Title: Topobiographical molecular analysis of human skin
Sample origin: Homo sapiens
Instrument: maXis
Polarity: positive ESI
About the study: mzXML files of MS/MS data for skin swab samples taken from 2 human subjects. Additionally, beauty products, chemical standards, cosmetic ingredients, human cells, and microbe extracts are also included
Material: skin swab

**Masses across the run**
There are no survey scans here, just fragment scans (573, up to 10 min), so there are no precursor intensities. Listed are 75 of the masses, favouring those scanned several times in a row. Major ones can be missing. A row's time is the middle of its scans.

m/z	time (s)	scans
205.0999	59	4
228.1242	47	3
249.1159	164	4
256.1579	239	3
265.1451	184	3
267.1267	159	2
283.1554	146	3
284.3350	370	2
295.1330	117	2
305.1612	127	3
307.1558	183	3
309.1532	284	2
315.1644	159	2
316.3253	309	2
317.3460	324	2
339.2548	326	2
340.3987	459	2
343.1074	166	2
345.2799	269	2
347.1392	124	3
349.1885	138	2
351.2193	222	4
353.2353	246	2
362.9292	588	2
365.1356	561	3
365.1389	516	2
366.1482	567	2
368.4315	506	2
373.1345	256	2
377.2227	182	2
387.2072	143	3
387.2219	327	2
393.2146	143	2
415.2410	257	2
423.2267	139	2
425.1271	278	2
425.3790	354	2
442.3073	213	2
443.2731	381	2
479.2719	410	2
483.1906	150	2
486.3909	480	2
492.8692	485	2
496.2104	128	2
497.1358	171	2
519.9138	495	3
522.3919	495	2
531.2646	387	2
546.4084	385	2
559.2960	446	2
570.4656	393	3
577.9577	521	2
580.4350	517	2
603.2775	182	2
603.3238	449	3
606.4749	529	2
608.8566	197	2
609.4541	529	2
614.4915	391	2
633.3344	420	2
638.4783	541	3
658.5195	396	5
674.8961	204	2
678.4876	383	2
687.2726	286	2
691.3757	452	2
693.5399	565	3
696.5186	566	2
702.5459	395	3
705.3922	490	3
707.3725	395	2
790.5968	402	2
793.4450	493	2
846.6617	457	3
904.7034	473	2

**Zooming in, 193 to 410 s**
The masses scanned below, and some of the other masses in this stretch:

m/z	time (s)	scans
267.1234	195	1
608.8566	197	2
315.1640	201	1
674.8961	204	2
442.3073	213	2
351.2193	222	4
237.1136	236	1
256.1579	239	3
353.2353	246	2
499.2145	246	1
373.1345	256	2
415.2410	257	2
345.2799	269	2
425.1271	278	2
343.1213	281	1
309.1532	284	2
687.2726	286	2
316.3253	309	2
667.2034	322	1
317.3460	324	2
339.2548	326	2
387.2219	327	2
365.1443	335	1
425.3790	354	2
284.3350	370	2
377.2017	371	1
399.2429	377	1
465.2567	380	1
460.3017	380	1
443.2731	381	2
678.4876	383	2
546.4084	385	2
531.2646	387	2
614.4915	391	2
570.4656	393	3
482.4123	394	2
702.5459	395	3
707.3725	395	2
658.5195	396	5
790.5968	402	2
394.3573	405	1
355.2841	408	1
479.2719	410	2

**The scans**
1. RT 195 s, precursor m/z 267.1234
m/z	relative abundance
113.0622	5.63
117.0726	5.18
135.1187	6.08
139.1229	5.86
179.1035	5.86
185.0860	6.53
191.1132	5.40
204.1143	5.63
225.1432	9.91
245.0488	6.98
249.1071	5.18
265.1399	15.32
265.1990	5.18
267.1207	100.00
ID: Ion formula probably C14H19O5+. A better scan would help confirm this.

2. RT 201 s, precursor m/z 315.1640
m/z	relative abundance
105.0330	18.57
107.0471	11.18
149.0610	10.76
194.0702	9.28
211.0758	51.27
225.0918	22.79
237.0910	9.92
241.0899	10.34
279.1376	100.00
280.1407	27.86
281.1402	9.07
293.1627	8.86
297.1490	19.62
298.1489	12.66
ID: Likely metal adduct ion.

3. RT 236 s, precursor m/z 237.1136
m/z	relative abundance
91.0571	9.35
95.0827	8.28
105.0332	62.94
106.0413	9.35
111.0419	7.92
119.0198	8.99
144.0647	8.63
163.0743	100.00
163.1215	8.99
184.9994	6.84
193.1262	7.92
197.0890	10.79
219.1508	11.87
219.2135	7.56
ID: Ion formula probably C13H17O4+. A better scan would help confirm this.
Peaks:
- 163.0743 C10H11O2+ (C3H6O2 lost)
- 111.0419 C6H7O2+ (C7H10O2 lost)
- 105.0332 C7H5O+ (C6H12O3 lost)

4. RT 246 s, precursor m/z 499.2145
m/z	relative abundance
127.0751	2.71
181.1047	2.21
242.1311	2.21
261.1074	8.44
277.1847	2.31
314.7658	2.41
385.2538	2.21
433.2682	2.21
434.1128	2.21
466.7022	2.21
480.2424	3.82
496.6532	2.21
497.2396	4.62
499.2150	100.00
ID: Composition C22H36NaO11+; not identified further. Another ion of the same compound would help confirm this.

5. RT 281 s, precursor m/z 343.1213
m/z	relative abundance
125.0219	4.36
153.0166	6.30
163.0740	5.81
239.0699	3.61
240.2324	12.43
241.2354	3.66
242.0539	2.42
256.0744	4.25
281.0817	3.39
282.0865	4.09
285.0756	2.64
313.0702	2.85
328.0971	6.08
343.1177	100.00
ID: Probably not a sample metabolite as such: calcium adduct ion, CaC18H23O4+.

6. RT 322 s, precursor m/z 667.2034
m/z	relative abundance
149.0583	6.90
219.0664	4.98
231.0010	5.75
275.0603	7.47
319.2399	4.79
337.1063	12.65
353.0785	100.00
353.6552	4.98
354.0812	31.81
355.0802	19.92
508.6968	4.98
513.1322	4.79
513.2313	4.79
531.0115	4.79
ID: Ion formula probably C32H36NaO14+. A better scan would help confirm this.
Peaks:
- 275.0603 C7H15O11+
- 219.0664 C12H11O4+

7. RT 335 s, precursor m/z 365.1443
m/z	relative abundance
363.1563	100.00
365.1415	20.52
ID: Ion formula probably C19H22N2NaO4+. Another ion of the same compound would help confirm this. Much of the strong signal is not assigned to this ion.

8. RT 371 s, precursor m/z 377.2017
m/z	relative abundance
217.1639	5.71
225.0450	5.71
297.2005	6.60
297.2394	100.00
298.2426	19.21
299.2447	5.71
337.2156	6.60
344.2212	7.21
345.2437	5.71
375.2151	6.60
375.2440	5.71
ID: Likely formula C16H34O6S ([M+Na]+, ion C16H34NaO6S+).
Peaks:
- 297.2394 C16H34NaO3+ (SO3 lost)
- 297.2005 C15H30NaO4+ (CH4O2S lost)
Candidates for C16H34O6S [M+Na]+, with the chance of each:
- 2-(2-dodecoxyethoxy)ethyl hydrogen sulfate, CCCCCCCCCCCCOCCOCCOS(=O)(=O)O 46%
- something else 54%

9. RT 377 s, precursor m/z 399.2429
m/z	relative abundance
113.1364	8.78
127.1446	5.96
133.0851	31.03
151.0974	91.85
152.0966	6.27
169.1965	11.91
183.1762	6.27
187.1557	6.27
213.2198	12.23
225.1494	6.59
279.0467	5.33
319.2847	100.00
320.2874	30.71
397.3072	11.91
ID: Tentatively 2-[2-(2-dodecoxyethoxy)ethoxy]ethyl hydrogen sulfate, CCCCCCCCCCCCOCCOCCOCCOS(=O)(=O)O or a related isomer (C18H38O7S, [M+H]+). Likely class: Organic sulfuric acids and derivatives.
Peaks:
- 319.2847 C18H39O4+ (SO3 lost)
- 213.2198 C14H29O+ (C4H10O6S lost)
- 151.0974 C6H15O4+
- 133.0851 C6H13O3+

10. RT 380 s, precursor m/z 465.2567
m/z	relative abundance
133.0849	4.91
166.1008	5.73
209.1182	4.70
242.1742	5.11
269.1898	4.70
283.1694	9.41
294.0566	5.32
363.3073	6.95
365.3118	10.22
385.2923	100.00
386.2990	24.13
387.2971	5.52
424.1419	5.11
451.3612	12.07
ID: Tentatively CCCCCCCCCCCCOCCOCCOCCOCCOP(=O)(O)O or a related isomer (C20H43O8P, [M+Na]+). Another ion of the same compound would help confirm this.
Peaks:
- 385.2923 C20H42NaO5+ (HPO3 lost)
- 363.3073 C20H43O5+ (NaO3P lost)
- 209.1182 C12H17O3+
- 133.0849 C6H13O3+

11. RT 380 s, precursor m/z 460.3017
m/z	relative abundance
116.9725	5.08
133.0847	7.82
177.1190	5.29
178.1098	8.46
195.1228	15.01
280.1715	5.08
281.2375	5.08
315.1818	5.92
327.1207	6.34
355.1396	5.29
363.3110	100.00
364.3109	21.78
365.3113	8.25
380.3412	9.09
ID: Appears at about the same time as scan 10, and the two masses fit one molecule, C20H43O8P, as [M+Na]+ there and [M+NH4]+ here. That would make the ion C20H47NO8P+.
Peaks:
- 363.3110 C20H43O5+ (H4NO3P lost)
- 195.1228 C8H19O5+
- 133.0847 C6H13O3+
- 116.9725 C3H2O3P+

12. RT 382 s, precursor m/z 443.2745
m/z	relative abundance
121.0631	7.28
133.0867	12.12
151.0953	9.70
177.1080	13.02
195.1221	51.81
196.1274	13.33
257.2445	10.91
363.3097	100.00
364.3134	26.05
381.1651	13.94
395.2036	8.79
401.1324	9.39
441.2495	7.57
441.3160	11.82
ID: Appears at about the same time as scan 10, and together they fit one molecule, C20H43O8P, as [M+Na]+ there and [M+H]+ here. Tentatively CCCCCCCCCCCCOCCOCCOCCOCCOP(=O)(O)O or a related isomer (C20H43O8P, [M+H]+). A better scan would help confirm this.
Peaks:
- 363.3097 C20H43O5+ (HPO3 lost)
- 257.2445 C16H33O2+ (C4H11O6P lost)
- 195.1221 C8H19O5+
- 151.0953 C6H15O4+
- 133.0867 C6H13O3+
- 121.0631 C8H9O+

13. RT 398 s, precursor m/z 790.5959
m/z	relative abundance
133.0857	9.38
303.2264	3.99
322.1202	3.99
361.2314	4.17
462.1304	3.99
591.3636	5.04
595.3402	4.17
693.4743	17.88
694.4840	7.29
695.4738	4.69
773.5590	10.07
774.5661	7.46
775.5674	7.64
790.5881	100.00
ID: Ion formula probably C39H84NO14+. A better scan would help confirm this.

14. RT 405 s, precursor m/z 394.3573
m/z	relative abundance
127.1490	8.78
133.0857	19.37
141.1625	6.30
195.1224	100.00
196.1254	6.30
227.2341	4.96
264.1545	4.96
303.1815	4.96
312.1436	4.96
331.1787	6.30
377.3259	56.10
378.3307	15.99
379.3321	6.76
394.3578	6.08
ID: Likely formula C21H44O5 ([M+NH4]+, ion C21H48NO5+).
Peaks:
- 377.3259 C21H45O5+ (NH3 lost)
- 195.1224 C8H19O5+ (C13H29N lost)
- 141.1625 C10H21+
- 127.1490 C9H19+
Candidates for C21H44O5 [M+NH4]+, with the chance of each:
- 2-[2-[2-(2-tridecoxyethoxy)ethoxy]ethoxy]ethanol, CCCCCCCCCCCCCOCCOCCOCCOCCO 10%
- something else 90%

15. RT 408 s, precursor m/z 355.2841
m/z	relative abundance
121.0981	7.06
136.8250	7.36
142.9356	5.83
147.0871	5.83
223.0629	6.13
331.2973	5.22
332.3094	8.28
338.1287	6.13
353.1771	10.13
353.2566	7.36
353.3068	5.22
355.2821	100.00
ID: Composition C21H39O4+; not identified further. A better scan would help confirm this.

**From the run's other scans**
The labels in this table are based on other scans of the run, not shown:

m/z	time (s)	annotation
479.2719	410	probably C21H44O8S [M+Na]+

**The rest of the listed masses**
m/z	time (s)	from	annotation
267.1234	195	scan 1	tentatively C14H19O5+
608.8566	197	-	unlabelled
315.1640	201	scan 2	probably a metal adduct ion
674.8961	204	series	probably a PEG-type polymer or detergent, one of a series 44.026 Da apart in neutral mass
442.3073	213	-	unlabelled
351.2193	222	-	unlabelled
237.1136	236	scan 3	tentatively C13H17O4+
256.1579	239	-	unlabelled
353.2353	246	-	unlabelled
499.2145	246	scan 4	probably C22H36NaO11+
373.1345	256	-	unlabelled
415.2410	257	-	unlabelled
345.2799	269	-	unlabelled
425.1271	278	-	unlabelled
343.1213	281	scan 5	probably a calcium adduct ion
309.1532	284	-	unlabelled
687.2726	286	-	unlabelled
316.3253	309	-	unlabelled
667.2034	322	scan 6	tentatively C32H36NaO14+
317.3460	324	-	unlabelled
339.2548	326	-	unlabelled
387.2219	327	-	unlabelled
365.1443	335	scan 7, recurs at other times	tentatively C19H22N2NaO4+ (the spectrum may be mixed) (perhaps background, or a peak's tail)
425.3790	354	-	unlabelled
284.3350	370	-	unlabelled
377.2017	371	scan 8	probably C16H34O6S [M+Na]+
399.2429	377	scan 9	tentatively 2-[2-(2-dodecoxyethoxy)ethoxy]ethyl hydrogen sulfate or an isomer, C18H38O7S [M+H]+, usually a lab contaminant
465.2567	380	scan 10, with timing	probably [M+Na]+ of the molecule that gives 443.2731 (tentatively CCCCCCCCCCCCOCCOCCOCCOCCOP(=O)(O)O or an isomer), usually a lab contaminant
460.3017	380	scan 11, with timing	probably [M+NH4]+ of the molecule that gives 443.2731 (tentatively CCCCCCCCCCCCOCCOCCOCCOCCOP(=O)(O)O or an isomer), usually a lab contaminant
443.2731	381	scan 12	tentatively CCCCCCCCCCCCOCCOCCOCCOCCOP(=O)(O)O or an isomer, C20H43O8P [M+H]+, usually a lab contaminant
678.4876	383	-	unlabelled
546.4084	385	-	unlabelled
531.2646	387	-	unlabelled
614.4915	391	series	probably a PEG-type polymer or detergent, one of a series 44.026 Da apart in neutral mass
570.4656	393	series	probably a PEG-type polymer or detergent, one of a series 44.026 Da apart in neutral mass
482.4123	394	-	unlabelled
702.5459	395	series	probably a PEG-type polymer or detergent, one of a series 44.026 Da apart in neutral mass
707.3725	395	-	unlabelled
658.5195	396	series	probably a PEG-type polymer or detergent, one of a series 44.026 Da apart in neutral mass
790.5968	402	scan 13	tentatively C39H84NO14+, in a PEG-type series, so probably a contaminant
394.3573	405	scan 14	probably C21H44O5 [M+NH4]+
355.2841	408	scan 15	probably C21H39O4+

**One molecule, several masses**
- At 381 s, 3 masses probably come from one molecule, tentatively CCCCCCCCCCCCOCCOCCOCCOCCOP(=O)(O)O or an isomer (C20H43O8P), usually a lab contaminant: 443.2731 [M+H]+, 465.2567 [M+Na]+ and 460.3017 [M+NH4]+.